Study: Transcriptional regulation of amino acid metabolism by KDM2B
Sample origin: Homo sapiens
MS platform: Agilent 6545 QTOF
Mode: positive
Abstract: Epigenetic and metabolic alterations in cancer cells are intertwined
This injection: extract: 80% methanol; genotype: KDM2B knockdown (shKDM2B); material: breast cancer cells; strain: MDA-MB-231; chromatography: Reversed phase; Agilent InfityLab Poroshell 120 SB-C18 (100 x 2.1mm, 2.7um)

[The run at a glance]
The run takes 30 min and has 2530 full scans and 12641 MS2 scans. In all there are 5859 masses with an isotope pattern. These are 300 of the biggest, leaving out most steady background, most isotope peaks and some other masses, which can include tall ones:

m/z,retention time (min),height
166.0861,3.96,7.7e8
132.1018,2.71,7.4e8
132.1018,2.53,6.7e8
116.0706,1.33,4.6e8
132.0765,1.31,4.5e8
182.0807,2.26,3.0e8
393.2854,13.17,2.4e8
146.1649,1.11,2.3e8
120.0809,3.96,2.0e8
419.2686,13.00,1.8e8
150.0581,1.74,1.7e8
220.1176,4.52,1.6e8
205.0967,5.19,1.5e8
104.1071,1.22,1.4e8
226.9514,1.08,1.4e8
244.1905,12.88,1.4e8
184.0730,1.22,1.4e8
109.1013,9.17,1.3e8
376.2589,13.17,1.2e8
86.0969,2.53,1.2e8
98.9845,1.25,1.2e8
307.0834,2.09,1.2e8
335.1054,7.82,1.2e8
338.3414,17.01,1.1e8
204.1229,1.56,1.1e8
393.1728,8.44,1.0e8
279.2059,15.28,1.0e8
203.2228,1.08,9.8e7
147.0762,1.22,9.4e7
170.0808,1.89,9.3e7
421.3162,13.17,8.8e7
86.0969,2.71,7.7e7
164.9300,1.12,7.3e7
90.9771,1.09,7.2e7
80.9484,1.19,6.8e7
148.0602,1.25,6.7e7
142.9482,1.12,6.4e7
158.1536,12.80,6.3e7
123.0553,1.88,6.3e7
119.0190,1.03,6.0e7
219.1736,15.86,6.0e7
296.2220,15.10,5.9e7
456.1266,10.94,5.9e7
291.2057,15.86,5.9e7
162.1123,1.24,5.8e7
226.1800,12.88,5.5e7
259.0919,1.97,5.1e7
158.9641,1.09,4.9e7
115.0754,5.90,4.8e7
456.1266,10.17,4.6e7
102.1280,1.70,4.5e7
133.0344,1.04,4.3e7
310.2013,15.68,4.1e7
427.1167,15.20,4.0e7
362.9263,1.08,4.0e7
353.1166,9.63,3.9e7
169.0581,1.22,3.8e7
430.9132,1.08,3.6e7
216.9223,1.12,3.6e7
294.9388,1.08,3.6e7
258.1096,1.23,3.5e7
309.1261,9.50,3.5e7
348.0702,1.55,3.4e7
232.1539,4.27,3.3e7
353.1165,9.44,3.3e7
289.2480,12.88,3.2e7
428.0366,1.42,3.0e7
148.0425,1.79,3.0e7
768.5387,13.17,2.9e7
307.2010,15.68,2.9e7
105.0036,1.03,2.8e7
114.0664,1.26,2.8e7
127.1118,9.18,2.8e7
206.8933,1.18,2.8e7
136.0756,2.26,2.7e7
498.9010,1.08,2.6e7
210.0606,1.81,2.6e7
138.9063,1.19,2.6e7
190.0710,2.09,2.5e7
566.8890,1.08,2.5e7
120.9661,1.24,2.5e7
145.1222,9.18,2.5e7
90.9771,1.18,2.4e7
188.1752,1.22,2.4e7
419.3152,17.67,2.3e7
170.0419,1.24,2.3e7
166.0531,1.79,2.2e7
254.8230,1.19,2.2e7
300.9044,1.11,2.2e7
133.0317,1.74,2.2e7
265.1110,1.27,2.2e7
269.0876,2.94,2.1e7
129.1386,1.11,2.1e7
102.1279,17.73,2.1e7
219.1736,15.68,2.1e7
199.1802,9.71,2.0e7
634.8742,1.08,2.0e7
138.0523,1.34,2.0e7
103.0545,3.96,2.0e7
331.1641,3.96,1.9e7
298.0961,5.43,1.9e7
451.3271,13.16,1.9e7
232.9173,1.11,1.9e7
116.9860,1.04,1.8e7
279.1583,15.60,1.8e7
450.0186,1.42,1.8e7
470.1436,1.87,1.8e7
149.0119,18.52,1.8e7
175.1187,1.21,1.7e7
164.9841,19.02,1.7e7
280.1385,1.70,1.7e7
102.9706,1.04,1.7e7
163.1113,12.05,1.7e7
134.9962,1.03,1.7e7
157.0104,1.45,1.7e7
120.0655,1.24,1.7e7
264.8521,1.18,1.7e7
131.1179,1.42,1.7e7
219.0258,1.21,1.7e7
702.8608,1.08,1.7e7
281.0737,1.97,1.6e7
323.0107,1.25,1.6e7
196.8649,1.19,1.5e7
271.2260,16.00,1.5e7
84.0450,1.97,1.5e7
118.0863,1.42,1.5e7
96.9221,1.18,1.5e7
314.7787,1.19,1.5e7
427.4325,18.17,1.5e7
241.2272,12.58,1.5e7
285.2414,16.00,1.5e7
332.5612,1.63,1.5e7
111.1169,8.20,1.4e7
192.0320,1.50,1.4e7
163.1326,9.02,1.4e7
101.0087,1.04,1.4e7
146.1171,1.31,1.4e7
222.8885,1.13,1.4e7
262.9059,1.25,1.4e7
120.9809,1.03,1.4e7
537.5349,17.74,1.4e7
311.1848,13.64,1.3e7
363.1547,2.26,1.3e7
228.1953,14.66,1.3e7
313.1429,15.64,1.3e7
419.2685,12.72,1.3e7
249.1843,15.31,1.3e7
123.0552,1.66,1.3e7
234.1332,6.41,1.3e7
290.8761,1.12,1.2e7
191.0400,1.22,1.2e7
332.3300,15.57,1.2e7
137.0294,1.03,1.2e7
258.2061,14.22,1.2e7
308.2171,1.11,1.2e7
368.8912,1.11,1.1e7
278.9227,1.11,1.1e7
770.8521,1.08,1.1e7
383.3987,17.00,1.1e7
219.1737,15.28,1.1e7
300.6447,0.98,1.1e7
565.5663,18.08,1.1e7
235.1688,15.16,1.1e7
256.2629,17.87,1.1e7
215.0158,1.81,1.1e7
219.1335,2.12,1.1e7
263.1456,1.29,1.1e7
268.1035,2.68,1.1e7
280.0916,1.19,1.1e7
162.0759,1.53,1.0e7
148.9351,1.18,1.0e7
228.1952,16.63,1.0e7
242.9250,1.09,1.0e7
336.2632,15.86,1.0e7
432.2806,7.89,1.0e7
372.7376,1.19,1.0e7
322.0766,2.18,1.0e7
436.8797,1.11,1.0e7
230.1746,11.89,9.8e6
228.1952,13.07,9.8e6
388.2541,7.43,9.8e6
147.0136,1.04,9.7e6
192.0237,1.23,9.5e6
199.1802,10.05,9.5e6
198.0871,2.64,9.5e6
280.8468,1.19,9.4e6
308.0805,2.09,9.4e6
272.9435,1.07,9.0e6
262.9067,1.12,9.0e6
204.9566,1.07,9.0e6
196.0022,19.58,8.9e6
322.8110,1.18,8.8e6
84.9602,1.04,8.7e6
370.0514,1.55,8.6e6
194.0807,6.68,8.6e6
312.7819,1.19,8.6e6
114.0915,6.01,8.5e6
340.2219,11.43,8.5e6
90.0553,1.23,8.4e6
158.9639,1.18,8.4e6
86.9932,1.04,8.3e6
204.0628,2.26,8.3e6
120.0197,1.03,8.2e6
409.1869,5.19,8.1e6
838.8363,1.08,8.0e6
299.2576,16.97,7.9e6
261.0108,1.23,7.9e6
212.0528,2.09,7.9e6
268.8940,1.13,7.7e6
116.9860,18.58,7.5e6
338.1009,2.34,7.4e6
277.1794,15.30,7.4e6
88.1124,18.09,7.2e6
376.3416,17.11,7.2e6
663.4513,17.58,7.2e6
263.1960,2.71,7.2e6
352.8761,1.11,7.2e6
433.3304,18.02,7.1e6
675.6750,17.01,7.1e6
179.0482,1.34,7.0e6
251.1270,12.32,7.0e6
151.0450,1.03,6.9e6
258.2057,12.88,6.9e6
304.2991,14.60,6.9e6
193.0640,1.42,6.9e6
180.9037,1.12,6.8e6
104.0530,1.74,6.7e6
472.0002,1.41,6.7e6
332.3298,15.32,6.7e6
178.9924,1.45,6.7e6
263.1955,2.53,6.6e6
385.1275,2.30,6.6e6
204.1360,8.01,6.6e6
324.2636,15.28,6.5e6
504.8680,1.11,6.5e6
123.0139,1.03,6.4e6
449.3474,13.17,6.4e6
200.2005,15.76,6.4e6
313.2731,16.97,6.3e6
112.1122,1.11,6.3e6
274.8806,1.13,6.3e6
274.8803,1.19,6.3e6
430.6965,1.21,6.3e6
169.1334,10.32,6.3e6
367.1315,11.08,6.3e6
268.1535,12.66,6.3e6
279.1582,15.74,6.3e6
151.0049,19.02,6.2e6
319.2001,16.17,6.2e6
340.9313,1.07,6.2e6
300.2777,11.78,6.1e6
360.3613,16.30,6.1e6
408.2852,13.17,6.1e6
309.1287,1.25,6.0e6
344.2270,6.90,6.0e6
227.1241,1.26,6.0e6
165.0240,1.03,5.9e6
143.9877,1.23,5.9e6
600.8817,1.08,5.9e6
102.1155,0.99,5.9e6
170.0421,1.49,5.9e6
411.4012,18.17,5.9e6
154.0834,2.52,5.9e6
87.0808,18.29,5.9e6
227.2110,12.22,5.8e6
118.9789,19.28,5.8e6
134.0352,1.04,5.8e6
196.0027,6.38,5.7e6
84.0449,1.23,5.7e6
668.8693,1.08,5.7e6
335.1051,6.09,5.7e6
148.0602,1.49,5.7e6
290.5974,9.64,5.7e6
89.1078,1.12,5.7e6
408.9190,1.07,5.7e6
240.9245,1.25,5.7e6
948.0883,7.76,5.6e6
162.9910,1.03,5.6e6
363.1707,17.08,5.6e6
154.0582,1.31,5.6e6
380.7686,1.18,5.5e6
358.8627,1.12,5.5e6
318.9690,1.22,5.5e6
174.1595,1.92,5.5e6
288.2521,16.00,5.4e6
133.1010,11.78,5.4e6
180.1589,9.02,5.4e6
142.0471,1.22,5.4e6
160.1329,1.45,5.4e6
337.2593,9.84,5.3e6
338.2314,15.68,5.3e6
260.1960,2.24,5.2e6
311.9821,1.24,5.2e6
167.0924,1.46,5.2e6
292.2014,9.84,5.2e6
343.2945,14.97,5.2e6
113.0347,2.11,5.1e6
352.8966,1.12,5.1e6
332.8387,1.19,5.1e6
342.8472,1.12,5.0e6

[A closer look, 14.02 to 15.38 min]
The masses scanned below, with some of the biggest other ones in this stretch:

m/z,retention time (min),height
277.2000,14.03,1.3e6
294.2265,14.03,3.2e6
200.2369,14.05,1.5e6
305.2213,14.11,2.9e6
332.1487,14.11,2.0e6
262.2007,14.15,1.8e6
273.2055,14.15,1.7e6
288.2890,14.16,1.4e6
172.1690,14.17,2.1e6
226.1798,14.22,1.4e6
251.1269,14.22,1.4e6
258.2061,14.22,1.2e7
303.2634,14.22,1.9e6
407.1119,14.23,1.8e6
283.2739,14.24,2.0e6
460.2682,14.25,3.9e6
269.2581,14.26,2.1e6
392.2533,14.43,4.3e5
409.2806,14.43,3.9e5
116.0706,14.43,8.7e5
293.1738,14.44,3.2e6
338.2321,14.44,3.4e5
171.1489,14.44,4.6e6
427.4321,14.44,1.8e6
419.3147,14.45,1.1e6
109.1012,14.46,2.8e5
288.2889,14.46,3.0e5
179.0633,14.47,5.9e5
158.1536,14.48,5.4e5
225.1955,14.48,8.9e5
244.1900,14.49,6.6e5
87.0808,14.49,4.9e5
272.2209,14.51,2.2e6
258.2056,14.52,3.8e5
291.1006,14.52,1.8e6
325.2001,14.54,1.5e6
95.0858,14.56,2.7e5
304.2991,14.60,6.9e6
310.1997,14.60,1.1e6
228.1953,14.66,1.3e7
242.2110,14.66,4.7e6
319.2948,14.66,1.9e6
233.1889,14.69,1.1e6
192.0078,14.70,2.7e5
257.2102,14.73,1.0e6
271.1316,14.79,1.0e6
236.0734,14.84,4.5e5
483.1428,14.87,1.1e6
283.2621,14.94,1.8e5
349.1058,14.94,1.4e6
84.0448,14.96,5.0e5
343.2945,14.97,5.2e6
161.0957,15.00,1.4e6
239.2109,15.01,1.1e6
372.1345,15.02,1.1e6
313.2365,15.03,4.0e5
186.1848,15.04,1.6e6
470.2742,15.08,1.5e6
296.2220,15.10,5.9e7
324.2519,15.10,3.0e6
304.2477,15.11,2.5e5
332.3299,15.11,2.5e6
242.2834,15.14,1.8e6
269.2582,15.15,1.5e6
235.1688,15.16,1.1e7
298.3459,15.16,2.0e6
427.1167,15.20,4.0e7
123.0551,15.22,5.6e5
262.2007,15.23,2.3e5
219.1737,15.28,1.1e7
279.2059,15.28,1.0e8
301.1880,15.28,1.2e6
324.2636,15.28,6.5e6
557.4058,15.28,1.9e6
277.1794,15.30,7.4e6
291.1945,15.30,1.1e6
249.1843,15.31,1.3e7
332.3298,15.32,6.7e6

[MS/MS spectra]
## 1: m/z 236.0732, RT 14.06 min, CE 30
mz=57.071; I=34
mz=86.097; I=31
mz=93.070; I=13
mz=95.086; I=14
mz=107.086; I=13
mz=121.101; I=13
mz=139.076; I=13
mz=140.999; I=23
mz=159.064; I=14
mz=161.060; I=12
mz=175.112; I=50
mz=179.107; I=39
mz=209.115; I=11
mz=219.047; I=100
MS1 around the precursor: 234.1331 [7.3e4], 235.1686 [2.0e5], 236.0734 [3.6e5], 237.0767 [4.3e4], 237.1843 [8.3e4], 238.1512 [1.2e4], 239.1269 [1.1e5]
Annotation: Tentative composition C12H14NO2S+. A better scan would help confirm this.

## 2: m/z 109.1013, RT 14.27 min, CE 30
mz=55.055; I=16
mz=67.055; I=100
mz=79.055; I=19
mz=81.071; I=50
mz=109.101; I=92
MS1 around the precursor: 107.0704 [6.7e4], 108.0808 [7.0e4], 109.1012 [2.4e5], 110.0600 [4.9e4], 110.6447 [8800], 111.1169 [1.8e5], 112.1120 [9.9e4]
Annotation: The ion is C8H13+.
Assigned peaks:
- 55.055 C4H7+ loss of C4H6
- 67.055 C5H7+ loss of C3H6
- 79.055 C6H7+ loss of C2H6
- 81.071 C6H9+ loss of C2H4
- 109.101 precursor

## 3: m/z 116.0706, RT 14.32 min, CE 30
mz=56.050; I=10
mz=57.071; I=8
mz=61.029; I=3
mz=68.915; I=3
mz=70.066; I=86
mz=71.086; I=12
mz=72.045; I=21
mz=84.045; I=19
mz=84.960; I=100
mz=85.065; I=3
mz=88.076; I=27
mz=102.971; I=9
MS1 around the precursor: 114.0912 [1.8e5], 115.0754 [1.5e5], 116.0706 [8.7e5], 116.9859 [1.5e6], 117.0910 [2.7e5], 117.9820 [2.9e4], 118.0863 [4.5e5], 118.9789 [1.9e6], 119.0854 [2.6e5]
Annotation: Likely formula C5H9NO2 ([M+H]+, ion C5H10NO2+).
Assigned peaks:
- 56.050 C3H6N+ loss of C2H4O2
- 57.071 C4H9+ loss of CHNO2
- 70.066 C4H8N+ loss of CH2O2
- 72.045 C3H6NO+ loss of C2H4O
- 84.045 C4H6NO+ loss of CH4O
- 88.076 C4H10NO+ loss of CO

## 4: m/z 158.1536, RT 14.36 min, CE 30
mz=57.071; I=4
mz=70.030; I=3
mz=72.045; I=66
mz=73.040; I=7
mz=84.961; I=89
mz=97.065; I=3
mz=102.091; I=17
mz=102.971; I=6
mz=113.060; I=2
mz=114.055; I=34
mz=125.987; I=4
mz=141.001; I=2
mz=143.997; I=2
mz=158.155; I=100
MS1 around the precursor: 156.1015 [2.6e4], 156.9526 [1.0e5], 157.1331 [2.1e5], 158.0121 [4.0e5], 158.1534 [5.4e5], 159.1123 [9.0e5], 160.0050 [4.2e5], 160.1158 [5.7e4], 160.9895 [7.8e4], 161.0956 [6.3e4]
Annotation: Likely formula C9H19NO ([M+H]+, ion C9H20NO+).

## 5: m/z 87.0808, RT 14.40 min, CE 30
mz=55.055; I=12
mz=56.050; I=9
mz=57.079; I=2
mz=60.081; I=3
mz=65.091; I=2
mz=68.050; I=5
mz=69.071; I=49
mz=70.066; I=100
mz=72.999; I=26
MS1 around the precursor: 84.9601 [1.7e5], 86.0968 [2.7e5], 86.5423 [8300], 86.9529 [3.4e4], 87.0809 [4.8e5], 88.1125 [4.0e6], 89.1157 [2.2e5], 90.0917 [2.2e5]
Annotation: Precursor loses H2O to 69.071, CH4O to 55.055. By mass alone: 56.050 C3H6N+.

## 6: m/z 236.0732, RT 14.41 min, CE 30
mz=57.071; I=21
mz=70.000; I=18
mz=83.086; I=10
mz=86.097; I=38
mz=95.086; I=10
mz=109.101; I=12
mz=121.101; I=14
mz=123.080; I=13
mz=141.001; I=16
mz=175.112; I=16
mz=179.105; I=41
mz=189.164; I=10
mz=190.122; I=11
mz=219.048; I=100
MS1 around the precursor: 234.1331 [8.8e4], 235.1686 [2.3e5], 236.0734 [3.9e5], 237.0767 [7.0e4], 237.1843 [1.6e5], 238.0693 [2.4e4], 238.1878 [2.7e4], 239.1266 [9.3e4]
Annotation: [M+NH4]+ of C12H10O2S; best candidate, uncertain: Diphenylsulfone, O=S(=O)(c1ccccc1)c1ccccc1.
Possible structures for C12H10O2S [M+NH4]+ (probability):
- Diphenylsulfone, O=S(=O)(c1ccccc1)c1ccccc1, p=52%
- other, p=48%
Assigned peaks:
- 57.071 C4H9+ loss of C8H5NO2S
- 83.086 C6H11+ loss of C6H3NO2S
- 95.086 C7H11+ loss of C5H3NO2S
- 121.101 C9H13+ loss of C3HNO2S
- 123.080 C8H11O+ loss of C4H3NOS
- 141.001 C6H5O2S+ loss of C6H9N
- 219.048 C12H11O2S+ loss of NH3

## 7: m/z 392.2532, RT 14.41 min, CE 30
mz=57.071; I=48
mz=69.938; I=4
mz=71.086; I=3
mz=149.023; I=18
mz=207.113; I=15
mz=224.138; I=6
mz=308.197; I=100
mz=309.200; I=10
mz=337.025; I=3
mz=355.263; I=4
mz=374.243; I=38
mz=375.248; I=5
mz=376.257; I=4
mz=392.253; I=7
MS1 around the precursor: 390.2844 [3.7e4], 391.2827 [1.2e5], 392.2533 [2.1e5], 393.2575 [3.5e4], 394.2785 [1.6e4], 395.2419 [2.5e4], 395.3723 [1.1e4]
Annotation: Likely formula C21H33N3O4 ([M+H]+, ion C21H34N3O4+). A better scan would help confirm this.
Possible structures for C21H33N3O4 [M+H]+ (probability):
- CC(C)(C)C(=O)Nc1cc(NC(=O)C(C)(C)C)c(O)c(NC(=O)C(C)(C)C)c1 (in silico), p=16%
- other, p=84%
Assigned peaks:
- 57.071 C4H9+
- 149.023 C8H5O3+
- 207.113 C11H15N2O2+ loss of C10H19NO2
- 308.197 C16H26N3O3+ loss of C5H8O
- 392.253 precursor

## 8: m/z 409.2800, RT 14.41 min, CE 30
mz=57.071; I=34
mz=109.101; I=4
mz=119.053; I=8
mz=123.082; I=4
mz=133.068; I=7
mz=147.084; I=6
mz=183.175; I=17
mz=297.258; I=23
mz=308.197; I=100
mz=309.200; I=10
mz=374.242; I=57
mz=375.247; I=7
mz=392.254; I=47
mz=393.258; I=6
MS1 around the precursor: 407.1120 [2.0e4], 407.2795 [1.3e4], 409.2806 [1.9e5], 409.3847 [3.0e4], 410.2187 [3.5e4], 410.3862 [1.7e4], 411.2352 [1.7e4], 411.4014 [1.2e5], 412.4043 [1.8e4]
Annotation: Appears at about the same time as scan 7, and together they fit one molecule, C21H33N3O4, as [M+H]+ there and [M+NH4]+ here. That would make the ion C21H37N4O4+.
Assigned peaks:
- 57.071 C4H9+
- 109.101 C8H13+
- 123.082 C8H11O+
- 183.175 C12H23O+
- 308.197 C16H26N3O3+ loss of C5H11NO
- 392.254 C21H34N3O4+ loss of NH3

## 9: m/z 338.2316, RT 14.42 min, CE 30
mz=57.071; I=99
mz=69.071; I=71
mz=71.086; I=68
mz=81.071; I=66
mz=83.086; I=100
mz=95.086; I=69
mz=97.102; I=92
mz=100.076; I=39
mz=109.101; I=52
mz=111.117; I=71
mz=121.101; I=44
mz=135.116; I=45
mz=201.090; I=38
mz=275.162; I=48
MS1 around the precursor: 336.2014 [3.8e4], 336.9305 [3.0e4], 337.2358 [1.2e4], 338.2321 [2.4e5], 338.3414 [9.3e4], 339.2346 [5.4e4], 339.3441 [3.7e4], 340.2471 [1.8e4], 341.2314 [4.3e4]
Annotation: The ion is C19H32NO4+.
Assigned peaks:
- 57.071 C4H9+
- 69.071 C5H9+
- 71.086 C5H11+
- 81.071 C6H9+
- 83.086 C6H11+
- 95.086 C7H11+
- 97.102 C7H13+
- 109.101 C8H13+
- 111.117 C8H15+
- 121.101 C9H13+

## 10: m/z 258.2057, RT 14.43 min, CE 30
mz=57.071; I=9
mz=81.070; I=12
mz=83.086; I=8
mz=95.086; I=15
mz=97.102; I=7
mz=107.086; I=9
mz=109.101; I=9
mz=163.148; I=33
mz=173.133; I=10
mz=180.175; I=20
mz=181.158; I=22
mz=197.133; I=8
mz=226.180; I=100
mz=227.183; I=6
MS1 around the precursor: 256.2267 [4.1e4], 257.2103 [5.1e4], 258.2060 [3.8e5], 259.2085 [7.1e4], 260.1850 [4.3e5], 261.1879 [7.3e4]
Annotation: Likely formula C14H27NO3 ([M+H]+, ion C14H28NO3+). Likely class: Fatty Acyls.
Possible structures for C14H27NO3 [M+H]+ (probability):
- COC(=O)CCCCCCCCCCCC(N)=O (in silico), p=9%
- 14-amino-14-oxotetradecanoic acid, NC(=O)CCCCCCCCCCCCC(=O)O (in silico), p=3%
- other, p=88%
Assigned peaks:
- 57.071 C4H9+
- 81.070 C6H9+ loss of C8H19NO3
- 83.086 C6H11+ loss of C8H17NO3
- 95.086 C7H11+ loss of C7H17NO3
- 97.102 C7H13+ loss of C7H15NO3
- 107.086 C8H11+
- 109.101 C8H13+ loss of C6H15NO3
- 163.148 C12H19+
- 173.133 C13H17+
- 180.175 C12H22N+ loss of C2H6O3
- 181.158 C12H21O+ loss of C2H7NO2

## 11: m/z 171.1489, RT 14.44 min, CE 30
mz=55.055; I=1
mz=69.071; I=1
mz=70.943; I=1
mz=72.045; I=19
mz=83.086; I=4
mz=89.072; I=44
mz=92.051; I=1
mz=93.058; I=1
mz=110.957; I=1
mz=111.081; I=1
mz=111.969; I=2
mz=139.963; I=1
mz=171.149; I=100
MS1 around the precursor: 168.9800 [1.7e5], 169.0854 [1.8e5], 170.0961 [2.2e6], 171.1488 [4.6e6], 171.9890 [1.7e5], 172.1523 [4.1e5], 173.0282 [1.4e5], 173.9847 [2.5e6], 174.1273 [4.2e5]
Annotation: [M+H]+ of C9H18N2O; best candidate, uncertain: 3-Cyclohexyl-1,1-dimethylurea, CN(C)C(=O)NC1CCCCC1.
Possible structures for C9H18N2O [M+H]+ (probability):
- 3-Cyclohexyl-1,1-dimethylurea, CN(C)C(=O)NC1CCCCC1, p=65%
- other, p=35%
Assigned peaks:
- 72.045 C3H6NO+ loss of C6H13N
- 83.086 C6H11+ loss of C3H8N2O
- 89.072 C3H9N2O+ loss of C6H10
- 171.149 precursor

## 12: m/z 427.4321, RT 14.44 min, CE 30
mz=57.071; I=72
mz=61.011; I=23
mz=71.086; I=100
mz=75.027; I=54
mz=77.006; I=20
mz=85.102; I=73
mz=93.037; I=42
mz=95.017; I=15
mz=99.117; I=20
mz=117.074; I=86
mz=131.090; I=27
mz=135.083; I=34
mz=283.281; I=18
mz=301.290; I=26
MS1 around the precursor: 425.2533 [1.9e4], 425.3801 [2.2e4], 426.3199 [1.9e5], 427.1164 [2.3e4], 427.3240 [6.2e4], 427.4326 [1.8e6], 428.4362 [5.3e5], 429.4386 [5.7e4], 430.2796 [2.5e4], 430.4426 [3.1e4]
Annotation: By mass alone: 99.117 C7H15+, 85.102 C6H13+, 71.086 C5H11+.

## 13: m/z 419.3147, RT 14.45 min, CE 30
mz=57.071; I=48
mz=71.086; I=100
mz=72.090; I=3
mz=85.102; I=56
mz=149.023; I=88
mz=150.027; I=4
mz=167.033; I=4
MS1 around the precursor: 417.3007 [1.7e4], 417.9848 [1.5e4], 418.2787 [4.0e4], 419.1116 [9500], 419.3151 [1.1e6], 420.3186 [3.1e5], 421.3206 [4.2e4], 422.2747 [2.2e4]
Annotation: By mass alone: 85.102 C6H13+, 71.086 C5H11+.

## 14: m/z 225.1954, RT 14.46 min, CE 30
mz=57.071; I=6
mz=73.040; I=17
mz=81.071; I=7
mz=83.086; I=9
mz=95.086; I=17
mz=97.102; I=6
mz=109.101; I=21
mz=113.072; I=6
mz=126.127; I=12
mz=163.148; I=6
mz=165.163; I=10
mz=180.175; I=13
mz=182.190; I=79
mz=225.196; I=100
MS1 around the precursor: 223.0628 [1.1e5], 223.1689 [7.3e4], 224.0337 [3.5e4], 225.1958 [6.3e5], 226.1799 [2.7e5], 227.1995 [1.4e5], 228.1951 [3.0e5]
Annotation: Tentative composition C13H25N2O+. The call may need more than this one scan.
Assigned peaks:
- 57.071 C4H9+ loss of C9H16N2O
- 73.040 C2H5N2O+ loss of C11H20
- 81.071 C6H9+ loss of C7H16N2O
- 83.086 C6H11+ loss of C7H14N2O
- 95.086 C7H11+ loss of C6H14N2O
- 97.102 C7H13+ loss of C6H12N2O
- 109.101 C8H13+ loss of C5H12N2O
- 113.072 C5H9N2O+ loss of C8H16
- 126.127 C8H16N+ loss of C5H9NO
- 163.148 C12H19+ loss of CH6N2O
- 180.175 C12H22N+ loss of CH3NO
- 225.196 precursor

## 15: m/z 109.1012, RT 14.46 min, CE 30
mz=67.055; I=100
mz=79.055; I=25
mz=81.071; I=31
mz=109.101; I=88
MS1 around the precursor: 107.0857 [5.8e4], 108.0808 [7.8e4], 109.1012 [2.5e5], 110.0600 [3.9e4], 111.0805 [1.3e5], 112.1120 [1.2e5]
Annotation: The ion is C8H13+.
Assigned peaks:
- 67.055 C5H7+ loss of C3H6
- 79.055 C6H7+ loss of C2H6
- 81.071 C6H9+ loss of C2H4
- 109.101 precursor

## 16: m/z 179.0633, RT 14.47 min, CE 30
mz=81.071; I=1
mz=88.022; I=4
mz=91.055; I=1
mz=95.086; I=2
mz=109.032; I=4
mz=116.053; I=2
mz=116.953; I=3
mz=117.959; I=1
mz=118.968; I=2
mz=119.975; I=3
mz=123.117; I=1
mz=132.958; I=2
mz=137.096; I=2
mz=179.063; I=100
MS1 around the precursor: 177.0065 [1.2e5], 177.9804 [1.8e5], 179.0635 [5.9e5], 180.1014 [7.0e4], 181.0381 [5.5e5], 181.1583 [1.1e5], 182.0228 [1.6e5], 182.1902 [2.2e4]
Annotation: By mass alone: 91.055 C7H7+. Often a marker: 91.055 (benzyl or tropylium); isomers are possible.

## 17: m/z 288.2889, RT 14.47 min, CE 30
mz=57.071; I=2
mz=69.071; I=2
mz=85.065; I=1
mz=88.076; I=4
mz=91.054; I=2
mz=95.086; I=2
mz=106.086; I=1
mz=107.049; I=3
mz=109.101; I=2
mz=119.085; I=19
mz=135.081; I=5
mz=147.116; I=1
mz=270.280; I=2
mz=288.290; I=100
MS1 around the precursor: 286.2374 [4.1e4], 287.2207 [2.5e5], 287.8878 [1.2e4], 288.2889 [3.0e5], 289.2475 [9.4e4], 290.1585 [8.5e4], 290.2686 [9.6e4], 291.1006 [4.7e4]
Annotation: The ion is C17H38NO2+.

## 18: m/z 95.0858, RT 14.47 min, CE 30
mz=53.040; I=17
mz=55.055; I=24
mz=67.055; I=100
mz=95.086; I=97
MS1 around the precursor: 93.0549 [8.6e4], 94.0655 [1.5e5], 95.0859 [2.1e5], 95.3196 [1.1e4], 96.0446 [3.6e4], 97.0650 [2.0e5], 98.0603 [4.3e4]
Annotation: The ion is C7H11+.
Assigned peaks:
- 55.055 C4H7+ loss of C3H4
- 67.055 C5H7+ loss of C2H4
- 95.086 precursor

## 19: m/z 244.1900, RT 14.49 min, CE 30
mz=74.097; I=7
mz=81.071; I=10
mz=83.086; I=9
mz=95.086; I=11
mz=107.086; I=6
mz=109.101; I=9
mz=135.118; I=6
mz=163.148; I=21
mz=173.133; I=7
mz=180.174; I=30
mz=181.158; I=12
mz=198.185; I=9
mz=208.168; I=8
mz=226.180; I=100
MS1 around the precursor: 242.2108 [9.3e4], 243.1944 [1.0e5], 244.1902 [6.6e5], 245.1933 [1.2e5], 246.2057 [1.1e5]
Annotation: Likely formula C13H25NO3 ([M+H]+, ion C13H26NO3+).

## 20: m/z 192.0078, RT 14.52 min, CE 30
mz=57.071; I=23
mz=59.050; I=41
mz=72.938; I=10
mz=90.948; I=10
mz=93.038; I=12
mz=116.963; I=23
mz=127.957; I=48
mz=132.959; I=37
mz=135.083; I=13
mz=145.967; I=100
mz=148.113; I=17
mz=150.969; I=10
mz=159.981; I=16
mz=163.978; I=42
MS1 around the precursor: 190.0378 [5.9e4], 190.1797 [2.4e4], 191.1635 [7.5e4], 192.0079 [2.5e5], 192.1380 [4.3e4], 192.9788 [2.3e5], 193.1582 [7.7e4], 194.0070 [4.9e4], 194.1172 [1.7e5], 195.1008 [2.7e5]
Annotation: Likely inorganic or metal-containing ion.

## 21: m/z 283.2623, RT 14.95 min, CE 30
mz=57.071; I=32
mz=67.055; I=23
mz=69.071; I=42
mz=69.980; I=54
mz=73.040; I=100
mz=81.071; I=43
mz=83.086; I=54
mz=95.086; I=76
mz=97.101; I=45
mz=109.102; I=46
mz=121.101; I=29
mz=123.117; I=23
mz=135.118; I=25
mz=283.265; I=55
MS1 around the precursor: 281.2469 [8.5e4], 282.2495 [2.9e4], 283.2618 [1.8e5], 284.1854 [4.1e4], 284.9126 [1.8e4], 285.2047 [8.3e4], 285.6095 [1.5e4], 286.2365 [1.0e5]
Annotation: Likely formula C18H34O2 ([M+H]+, ion C18H35O2+).
Assigned peaks:
- 57.071 C4H9+
- 67.055 C5H7+
- 69.071 C5H9+
- 81.071 C6H9+
- 83.086 C6H11+
- 95.086 C7H11+ loss of C11H24O2
- 97.101 C7H13+ loss of C11H22O2
- 109.102 C8H13+ loss of C10H22O2
- 121.101 C9H13+
- 123.117 C9H15+ loss of C9H20O2
- 135.118 C10H15+
- 283.265 precursor

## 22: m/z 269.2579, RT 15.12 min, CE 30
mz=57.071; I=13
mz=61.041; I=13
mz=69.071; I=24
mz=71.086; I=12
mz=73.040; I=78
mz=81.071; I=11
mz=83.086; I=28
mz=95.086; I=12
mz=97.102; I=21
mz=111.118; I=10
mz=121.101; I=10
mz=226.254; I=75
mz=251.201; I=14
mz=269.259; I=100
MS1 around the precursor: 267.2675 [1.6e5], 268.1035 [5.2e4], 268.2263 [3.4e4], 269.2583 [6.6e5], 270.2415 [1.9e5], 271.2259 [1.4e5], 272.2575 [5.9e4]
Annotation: Likely formula C16H32N2O ([M+H]+, ion C16H33N2O+).
Assigned peaks:
- 57.071 C4H9+
- 69.071 C5H9+
- 71.086 C5H11+ loss of C11H22N2O
- 73.040 C2H5N2O+ loss of C14H28
- 81.071 C6H9+ loss of C10H24N2O
- 83.086 C6H11+ loss of C10H22N2O
- 95.086 C7H11+ loss of C9H22N2O
- 97.102 C7H13+ loss of C9H20N2O
- 111.118 C8H15+ loss of C8H18N2O
- 121.101 C9H13+
- 226.254 C15H32N+ loss of HNCO
- 269.259 precursor

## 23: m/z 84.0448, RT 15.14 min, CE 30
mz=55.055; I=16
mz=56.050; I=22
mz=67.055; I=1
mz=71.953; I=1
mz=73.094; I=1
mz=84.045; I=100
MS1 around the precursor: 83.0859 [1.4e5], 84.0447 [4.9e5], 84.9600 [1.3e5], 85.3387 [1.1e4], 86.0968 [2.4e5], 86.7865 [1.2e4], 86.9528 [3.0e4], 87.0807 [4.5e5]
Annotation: Precursor loses CO to 56.050. By mass alone: 56.050 C3H6N+.

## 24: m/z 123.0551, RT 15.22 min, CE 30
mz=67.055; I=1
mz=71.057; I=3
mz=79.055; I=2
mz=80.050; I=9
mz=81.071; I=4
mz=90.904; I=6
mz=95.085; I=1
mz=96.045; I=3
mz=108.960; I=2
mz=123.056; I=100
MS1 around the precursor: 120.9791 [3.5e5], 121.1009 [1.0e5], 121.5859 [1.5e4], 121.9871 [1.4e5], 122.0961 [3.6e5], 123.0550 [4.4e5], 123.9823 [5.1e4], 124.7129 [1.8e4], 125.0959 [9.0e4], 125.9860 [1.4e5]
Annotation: [M+H]+ of C6H6N2O, probably Nicotinamide, NC(=O)c1cccnc1.

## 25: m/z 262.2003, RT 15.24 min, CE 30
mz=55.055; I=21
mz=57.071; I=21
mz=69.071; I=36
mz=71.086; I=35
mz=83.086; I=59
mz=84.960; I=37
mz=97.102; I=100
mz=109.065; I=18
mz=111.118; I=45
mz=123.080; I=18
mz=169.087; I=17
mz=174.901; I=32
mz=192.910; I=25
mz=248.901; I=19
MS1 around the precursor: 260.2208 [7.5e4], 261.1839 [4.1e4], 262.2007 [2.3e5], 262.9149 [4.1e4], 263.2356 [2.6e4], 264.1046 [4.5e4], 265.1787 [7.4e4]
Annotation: Tentative composition C13H28NO4+.
Assigned peaks:
- 55.055 C4H7+
- 57.071 C4H9+
- 69.071 C5H9+ loss of C8H19NO4
- 71.086 C5H11+ loss of C8H17NO4
- 83.086 C6H11+ loss of C7H17NO4
- 97.102 C7H13+ loss of C6H15NO4
- 109.065 C7H9O+
- 111.118 C8H15+ loss of C5H13NO4
- 123.080 C8H11O+

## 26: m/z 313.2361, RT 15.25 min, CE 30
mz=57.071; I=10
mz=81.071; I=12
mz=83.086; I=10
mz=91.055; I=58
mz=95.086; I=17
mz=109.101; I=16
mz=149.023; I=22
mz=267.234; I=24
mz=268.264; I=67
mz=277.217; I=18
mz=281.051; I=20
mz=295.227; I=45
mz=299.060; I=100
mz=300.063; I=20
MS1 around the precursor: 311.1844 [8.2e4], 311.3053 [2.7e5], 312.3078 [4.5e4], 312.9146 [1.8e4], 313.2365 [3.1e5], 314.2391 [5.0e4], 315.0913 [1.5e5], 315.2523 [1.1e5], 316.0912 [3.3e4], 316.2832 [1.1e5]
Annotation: Precursor loses H2O to 295.227, 2 H2O to 277.217. By mass alone: 109.101 C8H13+, 95.086 C7H11+, 91.055 C7H7+, 83.086 C6H11+, 81.071 C6H9+. Often a marker: 91.055 (benzyl or tropylium); isomers are possible.

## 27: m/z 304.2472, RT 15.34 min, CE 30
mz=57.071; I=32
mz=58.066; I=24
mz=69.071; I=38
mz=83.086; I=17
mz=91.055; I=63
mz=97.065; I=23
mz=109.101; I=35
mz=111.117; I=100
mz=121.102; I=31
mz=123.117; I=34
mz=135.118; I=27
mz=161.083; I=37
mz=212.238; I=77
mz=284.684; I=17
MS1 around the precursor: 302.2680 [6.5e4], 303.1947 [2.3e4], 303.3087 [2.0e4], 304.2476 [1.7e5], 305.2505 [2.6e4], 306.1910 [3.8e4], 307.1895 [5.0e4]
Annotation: Tentative composition C16H34NO4+.
Assigned peaks:
- 57.071 C4H9+
- 69.071 C5H9+
- 83.086 C6H11+
- 91.055 C7H7+
- 97.065 C6H9O+
- 109.101 C8H13+
- 111.117 C8H15+ loss of C8H19NO4
- 121.102 C9H13+
- 123.117 C9H15+
- 135.118 C10H15+
- 212.238 C14H30N+ loss of C2H4O4

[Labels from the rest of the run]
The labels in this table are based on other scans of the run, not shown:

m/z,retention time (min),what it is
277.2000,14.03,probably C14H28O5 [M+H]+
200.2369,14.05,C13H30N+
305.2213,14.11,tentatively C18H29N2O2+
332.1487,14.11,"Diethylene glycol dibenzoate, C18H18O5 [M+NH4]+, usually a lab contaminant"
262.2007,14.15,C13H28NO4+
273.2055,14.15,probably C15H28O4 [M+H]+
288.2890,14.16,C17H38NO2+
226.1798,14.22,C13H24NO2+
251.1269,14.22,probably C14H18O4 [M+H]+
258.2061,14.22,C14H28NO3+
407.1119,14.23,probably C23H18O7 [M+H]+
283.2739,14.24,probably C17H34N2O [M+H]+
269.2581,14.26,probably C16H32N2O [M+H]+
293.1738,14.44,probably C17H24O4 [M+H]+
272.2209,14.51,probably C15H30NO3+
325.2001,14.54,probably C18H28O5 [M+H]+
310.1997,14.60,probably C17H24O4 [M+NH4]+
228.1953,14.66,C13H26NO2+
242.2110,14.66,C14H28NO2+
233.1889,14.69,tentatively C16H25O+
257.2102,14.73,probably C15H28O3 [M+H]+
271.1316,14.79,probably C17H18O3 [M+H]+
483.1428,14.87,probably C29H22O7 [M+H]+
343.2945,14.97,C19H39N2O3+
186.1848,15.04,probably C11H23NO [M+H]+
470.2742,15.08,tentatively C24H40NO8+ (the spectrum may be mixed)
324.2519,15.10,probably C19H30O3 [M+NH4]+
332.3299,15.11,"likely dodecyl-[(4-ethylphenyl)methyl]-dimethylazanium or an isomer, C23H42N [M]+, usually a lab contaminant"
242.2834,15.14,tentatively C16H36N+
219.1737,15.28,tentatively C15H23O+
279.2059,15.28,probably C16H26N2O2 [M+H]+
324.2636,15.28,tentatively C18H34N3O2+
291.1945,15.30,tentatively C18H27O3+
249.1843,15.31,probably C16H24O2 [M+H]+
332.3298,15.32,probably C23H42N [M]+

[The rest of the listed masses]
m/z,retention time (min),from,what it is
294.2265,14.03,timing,probably [M+NH4]+ of the molecule that gives 277.2000 (C14H28O5)
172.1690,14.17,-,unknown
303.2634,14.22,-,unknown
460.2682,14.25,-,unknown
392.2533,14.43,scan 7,probably C21H33N3O4 [M+H]+
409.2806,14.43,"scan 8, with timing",probably [M+NH4]+ of the molecule that gives 392.2533 (C21H33N3O4)
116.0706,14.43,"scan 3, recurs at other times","probably C5H9NO2 [M+H]+ (perhaps background, or a peak's tail)"
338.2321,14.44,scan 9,C19H32NO4+
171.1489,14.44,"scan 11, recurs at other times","tentatively 3-Cyclohexyl-1,1-dimethylurea, C9H18N2O [M+H]+ (perhaps background, or a peak's tail)"
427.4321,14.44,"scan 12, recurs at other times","unknown (perhaps background, or a peak's tail)"
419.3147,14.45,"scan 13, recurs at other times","unknown (perhaps background, or a peak's tail)"
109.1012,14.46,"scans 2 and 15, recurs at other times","C8H13+ (perhaps background, or a peak's tail)"
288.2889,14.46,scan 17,probably C17H38NO2+
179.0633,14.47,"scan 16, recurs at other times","unknown (perhaps background, or a peak's tail)"
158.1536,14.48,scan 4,probably C9H19NO [M+H]+
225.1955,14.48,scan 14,tentatively C13H25N2O+
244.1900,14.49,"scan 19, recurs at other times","probably C13H25NO3 [M+H]+ (perhaps background, or a peak's tail)"
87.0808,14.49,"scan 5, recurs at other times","unknown (perhaps background, or a peak's tail)"
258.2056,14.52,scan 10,probably C14H27NO3 [M+H]+
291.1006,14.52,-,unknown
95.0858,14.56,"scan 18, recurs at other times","C7H11+ (perhaps background, or a peak's tail)"
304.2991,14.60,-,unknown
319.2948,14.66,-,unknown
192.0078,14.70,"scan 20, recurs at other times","probably an inorganic or metal-containing ion (perhaps background, or a peak's tail)"
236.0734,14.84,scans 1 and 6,"tentatively Diphenylsulfone, C12H10O2S [M+NH4]+, usually a lab contaminant"
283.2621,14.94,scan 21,probably C18H34O2 [M+H]+
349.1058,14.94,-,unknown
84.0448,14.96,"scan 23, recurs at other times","unknown (perhaps background, or a peak's tail)"
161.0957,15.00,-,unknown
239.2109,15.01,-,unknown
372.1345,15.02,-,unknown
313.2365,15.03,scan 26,unknown
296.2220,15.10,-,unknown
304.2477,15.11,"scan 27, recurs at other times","tentatively C16H34NO4+ (perhaps background, or a peak's tail)"
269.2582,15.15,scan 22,probably C16H32N2O [M+H]+
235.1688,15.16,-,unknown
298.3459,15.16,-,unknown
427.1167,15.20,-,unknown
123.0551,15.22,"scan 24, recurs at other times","likely Nicotinamide, C6H6N2O [M+H]+ (perhaps background, or a peak's tail)"
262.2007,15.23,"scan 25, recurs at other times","tentatively C13H28NO4+ (perhaps background, or a peak's tail)"
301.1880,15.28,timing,probably [M+Na]+ of the molecule that gives 279.2059 (C16H26N2O2)
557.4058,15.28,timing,probably [2M+H]+ of the molecule that gives 279.2059 (C16H26N2O2)
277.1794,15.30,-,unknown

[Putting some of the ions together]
- At 14.03 min, 2 masses probably come from one molecule, C14H28O5: 277.2000 [M+H]+ and 294.2265 [M+NH4]+.
- At 14.43 min, 2 masses probably come from one molecule, C21H33N3O4: 392.2533 [M+H]+ and 409.2806 [M+NH4]+.
- At 15.28 min, 3 masses probably come from one molecule, C16H26N2O2: 279.2059 [M+H]+, 301.1880 [M+Na]+ and 557.4058 [2M+H]+.